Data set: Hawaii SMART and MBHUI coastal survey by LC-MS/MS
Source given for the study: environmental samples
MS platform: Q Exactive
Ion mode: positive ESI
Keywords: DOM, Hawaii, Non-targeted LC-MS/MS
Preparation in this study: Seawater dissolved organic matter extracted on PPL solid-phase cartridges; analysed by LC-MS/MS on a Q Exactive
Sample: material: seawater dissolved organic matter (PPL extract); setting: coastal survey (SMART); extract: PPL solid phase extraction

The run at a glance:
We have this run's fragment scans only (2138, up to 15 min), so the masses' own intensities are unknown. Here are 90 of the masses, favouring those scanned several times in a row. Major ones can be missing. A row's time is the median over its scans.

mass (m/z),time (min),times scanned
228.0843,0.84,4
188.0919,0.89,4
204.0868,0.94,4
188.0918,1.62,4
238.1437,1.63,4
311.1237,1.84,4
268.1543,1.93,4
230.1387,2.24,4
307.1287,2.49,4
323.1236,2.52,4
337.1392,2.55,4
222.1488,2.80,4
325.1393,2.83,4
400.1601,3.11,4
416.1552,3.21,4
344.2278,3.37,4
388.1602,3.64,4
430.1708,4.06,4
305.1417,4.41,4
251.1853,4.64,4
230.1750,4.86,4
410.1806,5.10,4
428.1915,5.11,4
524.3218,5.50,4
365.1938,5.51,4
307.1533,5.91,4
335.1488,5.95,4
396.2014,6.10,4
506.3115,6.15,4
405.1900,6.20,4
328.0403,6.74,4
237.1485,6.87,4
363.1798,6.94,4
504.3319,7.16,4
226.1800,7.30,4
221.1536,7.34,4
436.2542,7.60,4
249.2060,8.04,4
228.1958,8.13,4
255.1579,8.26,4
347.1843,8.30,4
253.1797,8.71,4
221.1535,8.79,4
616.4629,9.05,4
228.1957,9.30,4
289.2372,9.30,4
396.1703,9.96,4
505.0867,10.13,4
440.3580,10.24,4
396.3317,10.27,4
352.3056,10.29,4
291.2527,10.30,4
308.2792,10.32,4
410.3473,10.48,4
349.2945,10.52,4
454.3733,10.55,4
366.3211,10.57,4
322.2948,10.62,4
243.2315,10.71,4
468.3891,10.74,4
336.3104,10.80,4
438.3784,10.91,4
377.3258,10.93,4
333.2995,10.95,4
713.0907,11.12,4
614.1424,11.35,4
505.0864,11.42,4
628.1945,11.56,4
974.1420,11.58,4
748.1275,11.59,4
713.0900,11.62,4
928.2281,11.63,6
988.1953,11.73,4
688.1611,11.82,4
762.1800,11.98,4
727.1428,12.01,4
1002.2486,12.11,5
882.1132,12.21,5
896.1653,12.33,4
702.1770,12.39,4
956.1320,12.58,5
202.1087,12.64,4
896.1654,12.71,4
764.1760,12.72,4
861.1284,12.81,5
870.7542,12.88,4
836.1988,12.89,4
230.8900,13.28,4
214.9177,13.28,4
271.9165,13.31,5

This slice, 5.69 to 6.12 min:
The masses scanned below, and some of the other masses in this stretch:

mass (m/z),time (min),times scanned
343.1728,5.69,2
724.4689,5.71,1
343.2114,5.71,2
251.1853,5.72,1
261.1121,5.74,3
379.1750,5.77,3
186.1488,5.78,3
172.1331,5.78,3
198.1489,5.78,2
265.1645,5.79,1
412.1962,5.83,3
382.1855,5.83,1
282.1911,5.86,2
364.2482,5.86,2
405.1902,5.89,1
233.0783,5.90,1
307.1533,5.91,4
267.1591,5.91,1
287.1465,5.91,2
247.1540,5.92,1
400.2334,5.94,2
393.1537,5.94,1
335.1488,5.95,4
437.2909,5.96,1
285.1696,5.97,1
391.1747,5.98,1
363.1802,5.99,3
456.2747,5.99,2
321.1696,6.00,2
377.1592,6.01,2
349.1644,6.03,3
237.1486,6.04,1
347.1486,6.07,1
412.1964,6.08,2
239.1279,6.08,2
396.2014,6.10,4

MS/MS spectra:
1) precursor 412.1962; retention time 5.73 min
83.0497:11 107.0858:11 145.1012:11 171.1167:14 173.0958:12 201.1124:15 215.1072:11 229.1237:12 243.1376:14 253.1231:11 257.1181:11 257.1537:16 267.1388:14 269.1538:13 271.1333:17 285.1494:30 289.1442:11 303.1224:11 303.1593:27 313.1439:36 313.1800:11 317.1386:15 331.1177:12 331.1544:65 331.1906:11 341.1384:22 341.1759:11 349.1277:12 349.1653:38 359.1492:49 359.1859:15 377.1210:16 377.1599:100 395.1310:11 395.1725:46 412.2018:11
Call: Ion C20H30NO8+, likely [M+NH4]+ of C20H26O8; structure open.
Peak formulas, by exact mass:
  83.0497 C5H7O+
  107.0858 C8H11+
  145.1012 C11H13+
  171.1167 C13H15+
  173.0958 C12H13O+
  201.1124 C10H17O4+
  215.1072 C14H15O2+
  229.1237 C15H17O2+
  253.1231 C17H17O2+
  257.1537 C17H21O2+
  267.1388 C18H19O2+
  269.1538 C18H21O2+
  271.1333 C17H19O3+
  285.1494 C18H21O3+
  289.1442 C17H21O4+
  303.1224 C17H19O5+
  303.1593 C18H23O4+
  313.1439 C19H21O4+
  317.1386 C18H21O5+
  331.1177 C18H19O6+
  331.1544 C19H23O5+
  341.1384 C20H21O5+
  349.1653 C19H25O6+
  359.1492 C20H23O6+
  377.1599 C20H25O7+
  395.1725 C20H27O8+
  412.2018 C20H30NO8+ (precursor)

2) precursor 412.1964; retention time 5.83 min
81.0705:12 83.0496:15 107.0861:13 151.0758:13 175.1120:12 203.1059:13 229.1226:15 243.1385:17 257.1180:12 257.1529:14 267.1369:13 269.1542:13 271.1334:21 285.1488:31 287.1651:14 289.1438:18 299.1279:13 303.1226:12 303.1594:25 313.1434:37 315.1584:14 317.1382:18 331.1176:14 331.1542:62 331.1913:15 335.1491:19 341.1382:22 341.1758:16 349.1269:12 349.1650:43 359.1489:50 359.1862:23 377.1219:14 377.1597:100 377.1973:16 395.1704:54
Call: Ion C20H30NO8+, likely [M+NH4]+ of C20H26O8; structure open.
Peak formulas, by exact mass:
  81.0705 C6H9+
  83.0496 C5H7O+
  107.0861 C8H11+
  151.0758 C9H11O2+
  175.1120 C12H15O+
  229.1226 C15H17O2+
  243.1385 C16H19O2+
  269.1542 C18H21O2+
  271.1334 C17H19O3+
  285.1488 C18H21O3+
  287.1651 C18H23O3+
  289.1438 C17H21O4+
  299.1279 C18H19O4+
  303.1226 C17H19O5+
  303.1594 C18H23O4+
  313.1434 C19H21O4+
  317.1382 C18H21O5+
  331.1176 C18H19O6+
  331.1542 C19H23O5+
  335.1491 C18H23O6+
  341.1382 C20H21O5+
  349.1650 C19H25O6+
  359.1489 C20H23O6+
  377.1597 C20H25O7+
  395.1704 C20H27O8+

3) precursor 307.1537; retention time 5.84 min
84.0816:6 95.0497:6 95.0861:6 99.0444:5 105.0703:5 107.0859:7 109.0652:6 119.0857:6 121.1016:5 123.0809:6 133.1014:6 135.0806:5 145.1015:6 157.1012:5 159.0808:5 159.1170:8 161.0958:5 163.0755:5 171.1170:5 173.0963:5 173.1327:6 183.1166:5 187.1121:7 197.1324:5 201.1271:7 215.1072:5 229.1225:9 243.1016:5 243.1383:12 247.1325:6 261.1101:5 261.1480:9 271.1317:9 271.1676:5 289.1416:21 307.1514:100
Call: Precursor loses CH2O2 to 261.1480, C2H4O2 to 247.1325, CH2O2 + H2O to 243.1383, C6H10O5 to 145.1015. Low-mass fragments fit 173.1327 C13H17+, 171.1170 C13H15+, 159.1170 C12H15+, 157.1012 C12H13+, 145.1015 C11H13+, 135.0806 C9H11O+, 133.1014 C10H13+, 123.0809 C8H11O+, 121.1016 C9H13+, 119.0857 C9H11+, 109.0652 C7H9O+, 107.0859 C8H11+, 105.0703 C8H9+, 99.0444 C5H7O2+, 95.0861 C7H11+, 95.0497 C6H7O+, 84.0816 C5H10N+.

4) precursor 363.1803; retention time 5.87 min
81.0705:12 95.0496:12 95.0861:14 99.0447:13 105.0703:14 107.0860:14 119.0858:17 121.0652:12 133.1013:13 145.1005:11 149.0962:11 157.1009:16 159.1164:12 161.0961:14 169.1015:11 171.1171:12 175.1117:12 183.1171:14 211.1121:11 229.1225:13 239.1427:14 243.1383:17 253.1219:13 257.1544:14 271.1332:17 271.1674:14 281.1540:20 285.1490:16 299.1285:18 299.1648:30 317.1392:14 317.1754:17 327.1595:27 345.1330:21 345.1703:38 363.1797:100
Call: Ion C20H27O6+, likely [M+H]+ of C20H26O6; structure open.
Peak formulas, by exact mass:
  81.0705 C6H9+
  95.0496 C6H7O+
  95.0861 C7H11+
  99.0447 C5H7O2+
  105.0703 C8H9+
  107.0860 C8H11+
  119.0858 C9H11+
  121.0652 C8H9O+
  133.1013 C10H13+
  149.0962 C10H13O+
  157.1009 C12H13+
  159.1164 C12H15+
  161.0961 C11H13O+
  169.1015 C13H13+
  171.1171 C13H15+
  175.1117 C12H15O+
  183.1171 C14H15+
  211.1121 C15H15O+
  229.1225 C15H17O2+
  243.1383 C16H19O2+
  257.1544 C17H21O2+
  271.1332 C17H19O3+
  281.1540 C19H21O2+
  285.1490 C18H21O3+
  299.1285 C18H19O4+
  299.1648 C19H23O3+
  317.1392 C18H21O5+
  317.1754 C19H25O4+
  327.1595 C20H23O4+
  345.1703 C20H25O5+
  363.1797 C20H27O6+ (precursor)

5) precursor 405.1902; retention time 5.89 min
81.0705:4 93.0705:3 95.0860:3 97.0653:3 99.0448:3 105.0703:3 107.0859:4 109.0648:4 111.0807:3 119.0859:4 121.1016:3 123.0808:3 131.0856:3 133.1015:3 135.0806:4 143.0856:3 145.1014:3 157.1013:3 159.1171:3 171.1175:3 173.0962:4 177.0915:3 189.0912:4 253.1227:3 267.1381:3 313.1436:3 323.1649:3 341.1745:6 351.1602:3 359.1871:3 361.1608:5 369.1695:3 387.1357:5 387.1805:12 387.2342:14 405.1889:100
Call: Precursor loses H2O to 387.1805, 2 H2O to 369.1695, CH2O2 to 359.1871, CH2O2 + H2O to 341.1745. Low-mass fragments fit 171.1175 C13H15+, 159.1171 C12H15+, 157.1013 C12H13+, 145.1014 C11H13+, 143.0856 C11H11+, 135.0806 C9H11O+, 133.1015 C10H13+, 131.0856 C10H11+, 123.0808 C8H11O+, 121.1016 C9H13+, 119.0859 C9H11+, 111.0807 C7H11O+, 109.0648 C7H9O+, 107.0859 C8H11+, 105.0703 C8H9+, 99.0448 C5H7O2+, 97.0653 C6H9O+, 95.0860 C7H11+, 93.0705 C7H9+, 81.0705 C6H9+.

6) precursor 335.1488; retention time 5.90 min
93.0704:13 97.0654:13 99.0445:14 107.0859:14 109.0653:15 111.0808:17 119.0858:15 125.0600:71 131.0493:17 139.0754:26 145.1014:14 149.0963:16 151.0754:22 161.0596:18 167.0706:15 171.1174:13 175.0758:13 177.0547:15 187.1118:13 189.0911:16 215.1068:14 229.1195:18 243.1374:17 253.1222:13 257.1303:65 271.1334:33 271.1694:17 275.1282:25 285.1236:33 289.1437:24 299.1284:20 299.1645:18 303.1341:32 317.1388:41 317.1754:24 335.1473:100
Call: Precursor loses H2O to 317.1388, CH2O2 to 289.1437, C2H4O2 to 275.1282, CH2O2 + H2O to 271.1334. Low-mass fragments fit 171.1174 C13H15+, 149.0963 C10H13O+, 145.1014 C11H13+, 125.0600 C7H9O2+, 119.0858 C9H11+, 111.0808 C7H11O+, 109.0653 C7H9O+, 107.0859 C8H11+, 99.0445 C5H7O2+, 97.0654 C6H9O+, 93.0704 C7H9+.

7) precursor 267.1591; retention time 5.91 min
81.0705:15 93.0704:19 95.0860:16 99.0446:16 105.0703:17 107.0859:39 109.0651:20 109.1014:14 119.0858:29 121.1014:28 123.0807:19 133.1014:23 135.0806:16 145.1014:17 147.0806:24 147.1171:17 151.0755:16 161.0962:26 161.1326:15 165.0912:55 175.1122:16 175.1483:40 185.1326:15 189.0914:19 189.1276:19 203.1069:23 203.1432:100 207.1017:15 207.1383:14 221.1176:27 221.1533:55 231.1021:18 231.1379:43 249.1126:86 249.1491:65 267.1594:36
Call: The ion is C15H23O4+.
Peak formulas, by exact mass:
  81.0705 C6H9+
  93.0704 C7H9+
  95.0860 C7H11+
  99.0446 C5H7O2+
  105.0703 C8H9+
  107.0859 C8H11+
  109.0651 C7H9O+
  109.1014 C8H13+
  119.0858 C9H11+
  121.1014 C9H13+
  123.0807 C8H11O+
  133.1014 C10H13+
  135.0806 C9H11O+
  145.1014 C11H13+
  147.0806 C10H11O+
  147.1171 C11H15+
  151.0755 C9H11O2+
  161.0962 C11H13O+
  161.1326 C12H17+
  165.0912 C10H13O2+
  175.1122 C12H15O+
  175.1483 C13H19+
  185.1326 C14H17+
  189.0914 C12H13O2+
  189.1276 C13H17O+
  203.1069 C13H15O2+
  203.1432 C14H19O+
  207.1017 C12H15O3+
  207.1383 C13H19O2+
  221.1176 C13H17O3+
  231.1379 C15H19O2+
  249.1491 C15H21O3+
  267.1594 C15H23O4+ (precursor)

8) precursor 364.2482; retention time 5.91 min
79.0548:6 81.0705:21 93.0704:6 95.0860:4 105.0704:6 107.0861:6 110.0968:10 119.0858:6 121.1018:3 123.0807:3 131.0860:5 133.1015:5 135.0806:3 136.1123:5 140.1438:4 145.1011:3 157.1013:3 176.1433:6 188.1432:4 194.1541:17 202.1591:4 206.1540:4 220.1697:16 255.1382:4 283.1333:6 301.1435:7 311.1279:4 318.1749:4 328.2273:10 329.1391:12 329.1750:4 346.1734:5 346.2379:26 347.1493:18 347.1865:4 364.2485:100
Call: The ion is C21H34NO4+.
Peak formulas, by exact mass:
  79.0548 C6H7+
  81.0705 C6H9+
  93.0704 C7H9+
  95.0860 C7H11+
  105.0704 C8H9+
  107.0861 C8H11+
  110.0968 C7H12N+
  119.0858 C9H11+
  121.1018 C9H13+
  123.0807 C8H11O+
  131.0860 C10H11+
  133.1015 C10H13+
  135.0806 C9H11O+
  136.1123 C9H14N+
  140.1438 C9H18N+
  145.1011 C11H13+
  157.1013 C12H13+
  176.1433 C12H18N+
  188.1432 C13H18N+
  194.1541 C12H20NO+
  202.1591 C14H20N+
  206.1540 C13H20NO+
  220.1697 C14H22NO+
  328.2273 C21H30NO2+
  346.2379 C21H32NO3+
  364.2485 C21H34NO4+ (precursor)

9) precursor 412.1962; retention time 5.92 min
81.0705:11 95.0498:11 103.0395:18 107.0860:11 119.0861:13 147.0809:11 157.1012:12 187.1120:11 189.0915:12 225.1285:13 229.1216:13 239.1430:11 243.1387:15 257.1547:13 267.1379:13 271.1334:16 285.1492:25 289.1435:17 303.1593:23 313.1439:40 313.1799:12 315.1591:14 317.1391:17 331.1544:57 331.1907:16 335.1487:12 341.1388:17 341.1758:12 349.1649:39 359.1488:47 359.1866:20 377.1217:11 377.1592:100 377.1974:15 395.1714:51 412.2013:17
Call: Ion C20H30NO8+, likely [M+NH4]+ of C20H26O8; structure open.
Peak formulas, by exact mass:
  81.0705 C6H9+
  95.0498 C6H7O+
  103.0395 C4H7O3+
  107.0860 C8H11+
  119.0861 C9H11+
  147.0809 C10H11O+
  157.1012 C12H13+
  187.1120 C13H15O+
  189.0915 C12H13O2+
  225.1285 C16H17O+
  239.1430 C17H19O+
  243.1387 C16H19O2+
  257.1547 C17H21O2+
  267.1379 C18H19O2+
  271.1334 C17H19O3+
  285.1492 C18H21O3+
  289.1435 C17H21O4+
  303.1593 C18H23O4+
  313.1439 C19H21O4+
  315.1591 C19H23O4+
  317.1391 C18H21O5+
  331.1544 C19H23O5+
  335.1487 C18H23O6+
  341.1388 C20H21O5+
  349.1649 C19H25O6+
  359.1488 C20H23O6+
  377.1592 C20H25O7+
  395.1714 C20H27O8+
  412.2013 C20H30NO8+ (precursor)

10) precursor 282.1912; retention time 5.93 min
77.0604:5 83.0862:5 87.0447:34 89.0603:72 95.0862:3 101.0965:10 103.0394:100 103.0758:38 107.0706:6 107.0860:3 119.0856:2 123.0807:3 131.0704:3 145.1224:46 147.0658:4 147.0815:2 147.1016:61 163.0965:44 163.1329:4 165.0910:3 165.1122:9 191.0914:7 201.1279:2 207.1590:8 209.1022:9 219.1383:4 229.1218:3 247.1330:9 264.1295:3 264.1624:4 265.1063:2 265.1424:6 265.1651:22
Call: [M+NH4]+ of C12H24O6; best candidate, uncertain: 2-[2-[2-(2-butoxyethoxy)ethoxy]ethoxy]acetic acid, CCCCOCCOCCOCCOCC(=O)O. Class: Carboxylic acids and derivatives.
Possible structures for C12H24O6 [M+NH4]+ (probability):
  2-[2-[2-(2-butoxyethoxy)ethoxy]ethoxy]acetic acid, CCCCOCCOCCOCCOCC(=O)O: 51%
  other: 49%
Peak formulas, by exact mass:
  77.0604 C3H9O2+
  83.0862 C6H11+
  87.0447 C4H7O2+
  89.0603 C4H9O2+
  101.0965 C6H13O+
  103.0394 C4H7O3+
  103.0758 C5H11O2+
  107.0706 C4H11O3+
  145.1224 C8H17O2+
  147.1016 C7H15O3+
  163.0965 C7H15O4+
  163.1329 C8H19O3+
  165.1122 C7H17O4+
  207.1590 C10H23O4+
  209.1022 C8H17O6+
  265.1651 C12H25O6+

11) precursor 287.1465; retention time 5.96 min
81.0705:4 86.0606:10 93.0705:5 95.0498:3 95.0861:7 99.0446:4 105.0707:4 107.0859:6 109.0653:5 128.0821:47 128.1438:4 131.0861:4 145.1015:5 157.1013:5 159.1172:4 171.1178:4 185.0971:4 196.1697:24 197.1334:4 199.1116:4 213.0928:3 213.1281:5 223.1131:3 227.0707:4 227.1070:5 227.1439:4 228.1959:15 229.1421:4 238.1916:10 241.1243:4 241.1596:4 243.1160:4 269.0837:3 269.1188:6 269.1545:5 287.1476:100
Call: Comes out with scan 10, and the two masses fit one molecule, C12H24O6, as [M+NH4]+ there and [M+Na]+ here. So this ion is probably C12H24NaO6+.

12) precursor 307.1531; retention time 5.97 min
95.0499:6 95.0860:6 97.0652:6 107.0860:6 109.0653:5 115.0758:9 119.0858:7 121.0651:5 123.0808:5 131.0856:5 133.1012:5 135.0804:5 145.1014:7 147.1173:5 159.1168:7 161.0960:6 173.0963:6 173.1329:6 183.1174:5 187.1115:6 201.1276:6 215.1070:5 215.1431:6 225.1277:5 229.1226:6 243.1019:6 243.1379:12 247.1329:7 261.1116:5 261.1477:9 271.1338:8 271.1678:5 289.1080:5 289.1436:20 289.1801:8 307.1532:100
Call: Ion C17H23O5+, likely [M+H]+ of C17H22O5; structure open.
Possible structures for C17H22O5 [M+H]+ (probability):
  Tenulin, CC1CC2OC(=O)C3(C)C2C(OC3(C)O)C2(C)C(=O)C=CC12: 37%
  other: 63%
Peak formulas, by exact mass:
  95.0499 C6H7O+
  95.0860 C7H11+
  97.0652 C6H9O+
  107.0860 C8H11+
  109.0653 C7H9O+
  115.0758 C6H11O2+
  119.0858 C9H11+
  121.0651 C8H9O+
  123.0808 C8H11O+
  131.0856 C10H11+
  133.1012 C10H13+
  135.0804 C9H11O+
  145.1014 C11H13+
  147.1173 C11H15+
  159.1168 C12H15+
  161.0960 C11H13O+
  173.0963 C12H13O+
  173.1329 C13H17+
  183.1174 C14H15+
  187.1115 C13H15O+
  201.1276 C14H17O+
  215.1070 C14H15O2+
  215.1431 C15H19O+
  225.1277 C16H17O+
  229.1226 C15H17O2+
  243.1019 C15H15O3+
  243.1379 C16H19O2+
  247.1329 C15H19O3+
  271.1338 C17H19O3+
  289.1436 C17H21O4+
  307.1532 C17H23O5+ (precursor)

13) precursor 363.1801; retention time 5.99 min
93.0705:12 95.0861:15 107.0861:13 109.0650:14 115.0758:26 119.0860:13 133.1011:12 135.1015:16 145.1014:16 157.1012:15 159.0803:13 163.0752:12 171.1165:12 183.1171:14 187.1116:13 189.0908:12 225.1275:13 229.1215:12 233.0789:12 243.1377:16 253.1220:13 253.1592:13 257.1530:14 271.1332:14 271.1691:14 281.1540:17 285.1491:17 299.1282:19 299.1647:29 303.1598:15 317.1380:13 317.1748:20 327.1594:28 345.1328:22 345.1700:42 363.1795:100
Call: Ion C20H27O6+, likely [M+H]+ of C20H26O6; structure open.
Peak formulas, by exact mass:
  93.0705 C7H9+
  95.0861 C7H11+
  107.0861 C8H11+
  109.0650 C7H9O+
  115.0758 C6H11O2+
  119.0860 C9H11+
  133.1011 C10H13+
  135.1015 C6H15O3+
  145.1014 C11H13+
  157.1012 C12H13+
  159.0803 C11H11O+
  163.0752 C10H11O2+
  171.1165 C13H15+
  183.1171 C14H15+
  187.1116 C13H15O+
  189.0908 C12H13O2+
  225.1275 C16H17O+
  253.1592 C18H21O+
  271.1332 C17H19O3+
  271.1691 C18H23O2+
  281.1540 C19H21O2+
  285.1491 C18H21O3+
  299.1282 C18H19O4+
  299.1647 C19H23O3+
  303.1598 C18H23O4+
  317.1748 C19H25O4+
  327.1594 C20H23O4+
  345.1700 C20H25O5+
  363.1795 C20H27O6+ (precursor)

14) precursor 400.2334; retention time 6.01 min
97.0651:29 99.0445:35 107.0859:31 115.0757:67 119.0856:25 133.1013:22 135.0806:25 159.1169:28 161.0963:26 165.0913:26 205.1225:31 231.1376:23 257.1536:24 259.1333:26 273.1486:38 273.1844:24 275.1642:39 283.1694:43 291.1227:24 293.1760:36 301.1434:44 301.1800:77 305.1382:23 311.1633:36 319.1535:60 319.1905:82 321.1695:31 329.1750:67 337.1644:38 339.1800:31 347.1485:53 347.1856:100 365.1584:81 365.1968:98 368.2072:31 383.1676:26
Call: The ion is C20H34NO7+.
Peak formulas, by exact mass:
  97.0651 C6H9O+
  99.0445 C5H7O2+
  107.0859 C8H11+
  115.0757 C6H11O2+
  119.0856 C9H11+
  133.1013 C10H13+
  135.0806 C9H11O+
  159.1169 C12H15+
  161.0963 C11H13O+
  165.0913 C10H13O2+
  205.1225 C13H17O2+
  257.1536 C17H21O2+
  273.1486 C17H21O3+
  275.1642 C17H23O3+
  283.1694 C19H23O2+
  293.1760 C17H25O4+
  301.1434 C18H21O4+
  301.1800 C19H25O3+
  305.1382 C17H21O5+
  319.1905 C19H27O4+
  321.1695 C18H25O5+
  329.1750 C20H25O4+
  337.1644 C18H25O6+
  339.1800 C18H27O6+
  347.1856 C20H27O5+
  365.1968 C20H29O6+
  368.2072 C19H30NO6+

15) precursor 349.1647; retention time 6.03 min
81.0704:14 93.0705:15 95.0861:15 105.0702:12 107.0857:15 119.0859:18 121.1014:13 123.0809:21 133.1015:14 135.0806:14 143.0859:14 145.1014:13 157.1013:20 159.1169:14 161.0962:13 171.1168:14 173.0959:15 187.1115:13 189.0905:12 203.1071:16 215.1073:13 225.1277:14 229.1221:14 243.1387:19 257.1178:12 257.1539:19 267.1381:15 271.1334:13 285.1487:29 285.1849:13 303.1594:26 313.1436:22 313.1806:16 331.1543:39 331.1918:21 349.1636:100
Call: The ion is C19H25O6+.
Peak formulas, by exact mass:
  81.0704 C6H9+
  93.0705 C7H9+
  95.0861 C7H11+
  105.0702 C8H9+
  107.0857 C8H11+
  119.0859 C9H11+
  121.1014 C9H13+
  123.0809 C8H11O+
  133.1015 C10H13+
  135.0806 C9H11O+
  143.0859 C11H11+
  145.1014 C11H13+
  157.1013 C12H13+
  159.1169 C12H15+
  161.0962 C11H13O+
  171.1168 C13H15+
  173.0959 C12H13O+
  187.1115 C13H15O+
  203.1071 C13H15O2+
  215.1073 C14H15O2+
  225.1277 C16H17O+
  229.1221 C15H17O2+
  243.1387 C16H19O2+
  257.1178 C16H17O3+
  257.1539 C17H21O2+
  267.1381 C18H19O2+
  271.1334 C17H19O3+
  285.1487 C18H21O3+
  303.1594 C18H23O4+
  313.1436 C19H21O4+
  331.1543 C19H23O5+
  349.1636 C19H25O6+ (precursor)

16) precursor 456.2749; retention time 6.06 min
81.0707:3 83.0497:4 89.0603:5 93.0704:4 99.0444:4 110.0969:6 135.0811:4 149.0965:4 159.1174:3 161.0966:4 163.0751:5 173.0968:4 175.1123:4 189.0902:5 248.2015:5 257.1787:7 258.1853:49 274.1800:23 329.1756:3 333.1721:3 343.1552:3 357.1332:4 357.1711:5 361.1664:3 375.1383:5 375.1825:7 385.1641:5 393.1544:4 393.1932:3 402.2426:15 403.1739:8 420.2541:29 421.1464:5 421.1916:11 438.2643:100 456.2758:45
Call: The ion is C27H38NO5+.
Peak formulas, by exact mass:
  110.0969 C7H12N+
  149.0965 C10H13O+
  163.0751 C10H11O2+
  248.2015 C16H26NO+
  258.1853 C17H24NO+
  274.1800 C17H24NO2+
  357.1711 C21H25O5+
  402.2426 C27H32NO2+
  420.2541 C27H34NO3+
  438.2643 C27H36NO4+
  456.2758 C27H38NO5+ (precursor)

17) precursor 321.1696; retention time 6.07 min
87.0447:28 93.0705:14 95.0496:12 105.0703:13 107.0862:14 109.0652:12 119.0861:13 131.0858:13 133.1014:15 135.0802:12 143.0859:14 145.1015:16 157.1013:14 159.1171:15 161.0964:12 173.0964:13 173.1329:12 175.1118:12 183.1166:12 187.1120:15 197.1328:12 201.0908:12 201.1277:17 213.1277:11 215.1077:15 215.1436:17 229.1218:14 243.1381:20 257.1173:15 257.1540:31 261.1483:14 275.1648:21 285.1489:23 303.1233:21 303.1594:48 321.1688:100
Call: The ion is C18H25O5+.
Peak formulas, by exact mass:
  87.0447 C4H7O2+
  93.0705 C7H9+
  95.0496 C6H7O+
  105.0703 C8H9+
  107.0862 C8H11+
  109.0652 C7H9O+
  119.0861 C9H11+
  131.0858 C10H11+
  133.1014 C10H13+
  135.0802 C9H11O+
  143.0859 C11H11+
  145.1015 C11H13+
  157.1013 C12H13+
  159.1171 C12H15+
  161.0964 C11H13O+
  173.0964 C12H13O+
  173.1329 C13H17+
  175.1118 C12H15O+
  183.1166 C14H15+
  187.1120 C13H15O+
  197.1328 C15H17+
  201.0908 C13H13O2+
  201.1277 C14H17O+
  213.1277 C15H17O+
  215.1077 C14H15O2+
  215.1436 C15H19O+
  243.1381 C16H19O2+
  257.1173 C16H17O3+
  257.1540 C17H21O2+
  261.1483 C16H21O3+
  275.1648 C17H23O3+
  285.1489 C18H21O3+
  303.1594 C18H23O4+
  321.1688 C18H25O5+ (precursor)

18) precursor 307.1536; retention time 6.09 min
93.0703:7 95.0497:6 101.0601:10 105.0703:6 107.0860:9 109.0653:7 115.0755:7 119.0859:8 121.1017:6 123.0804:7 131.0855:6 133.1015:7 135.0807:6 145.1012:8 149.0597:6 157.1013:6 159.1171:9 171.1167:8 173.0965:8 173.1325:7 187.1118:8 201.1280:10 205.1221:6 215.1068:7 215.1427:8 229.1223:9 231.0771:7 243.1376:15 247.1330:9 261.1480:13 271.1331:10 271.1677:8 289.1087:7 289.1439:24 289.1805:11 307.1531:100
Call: Precursor loses H2O to 289.1439, 2 H2O to 271.1331, CH2O2 to 261.1480, CH2O2 + H2O to 243.1376. Low-mass fragments fit 173.1325 C13H17+, 171.1167 C13H15+, 159.1171 C12H15+, 157.1013 C12H13+, 145.1012 C11H13+, 135.0807 C9H11O+, 133.1015 C10H13+, 131.0855 C10H11+, 121.1017 C9H13+, 119.0859 C9H11+, 115.0755 C6H11O2+, 109.0653 C7H9O+, 107.0860 C8H11+, 105.0703 C8H9+, 101.0601 C5H9O2+, 95.0497 C6H7O+, 93.0703 C7H9+.

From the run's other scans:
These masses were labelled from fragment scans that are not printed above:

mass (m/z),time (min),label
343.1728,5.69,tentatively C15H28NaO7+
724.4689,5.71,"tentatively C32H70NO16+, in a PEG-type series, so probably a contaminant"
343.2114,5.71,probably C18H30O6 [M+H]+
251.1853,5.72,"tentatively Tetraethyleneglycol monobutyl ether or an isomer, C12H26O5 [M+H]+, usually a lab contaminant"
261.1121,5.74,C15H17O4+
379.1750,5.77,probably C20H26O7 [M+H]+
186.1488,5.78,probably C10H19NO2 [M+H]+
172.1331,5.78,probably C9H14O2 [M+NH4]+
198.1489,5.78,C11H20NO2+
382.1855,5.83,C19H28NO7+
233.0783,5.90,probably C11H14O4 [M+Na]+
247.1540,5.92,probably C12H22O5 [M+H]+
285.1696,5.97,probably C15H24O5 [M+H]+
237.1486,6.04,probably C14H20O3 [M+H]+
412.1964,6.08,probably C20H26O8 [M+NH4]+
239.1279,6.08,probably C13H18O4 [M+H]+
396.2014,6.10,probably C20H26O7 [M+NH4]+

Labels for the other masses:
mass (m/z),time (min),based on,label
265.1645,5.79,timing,"probably [M+H]+ of the molecule that gives 282.1911 (C12H24O6), usually a lab contaminant"
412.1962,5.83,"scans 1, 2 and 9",probably C20H26O8 [M+NH4]+
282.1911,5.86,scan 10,"tentatively 2-[2-[2-(2-butoxyethoxy)ethoxy]ethoxy]acetic acid, C12H24O6 [M+NH4]+, usually a lab contaminant"
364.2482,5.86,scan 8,C21H34NO4+
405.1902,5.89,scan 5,unassigned
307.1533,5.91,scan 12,probably C17H22O5 [M+H]+
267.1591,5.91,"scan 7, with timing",probably [M+H-H2O]+ of the molecule that gives 285.1696 (C15H24O5)
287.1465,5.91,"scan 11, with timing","probably [M+Na]+ of the molecule that gives 282.1911 (C12H24O6), usually a lab contaminant"
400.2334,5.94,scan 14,C20H34NO7+
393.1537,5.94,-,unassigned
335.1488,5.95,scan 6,unassigned
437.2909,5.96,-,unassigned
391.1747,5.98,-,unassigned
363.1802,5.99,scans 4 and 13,probably C20H26O6 [M+H]+
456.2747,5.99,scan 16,C27H38NO5+
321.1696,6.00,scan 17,C18H25O5+
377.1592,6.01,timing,probably [M+H-H2O]+ of the molecule that gives 412.1964 (C20H26O8)
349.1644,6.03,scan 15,C19H25O6+
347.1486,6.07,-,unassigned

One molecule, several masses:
- At 5.86 min, 3 masses probably come from one molecule, tentatively 2-[2-[2-(2-butoxyethoxy)ethoxy]ethoxy]acetic acid (C12H24O6), usually a lab contaminant: 282.1911 [M+NH4]+, 265.1645 [M+H]+ and 287.1465 [M+Na]+.
- At 5.97 min, 2 masses probably come from one molecule, C15H24O5: 285.1696 [M+H]+ and 267.1591 [M+H-H2O]+.
- At 6.08 min, 2 masses probably come from one molecule, C20H26O8: 412.1964 [M+NH4]+ and 377.1592 [M+H-H2O]+.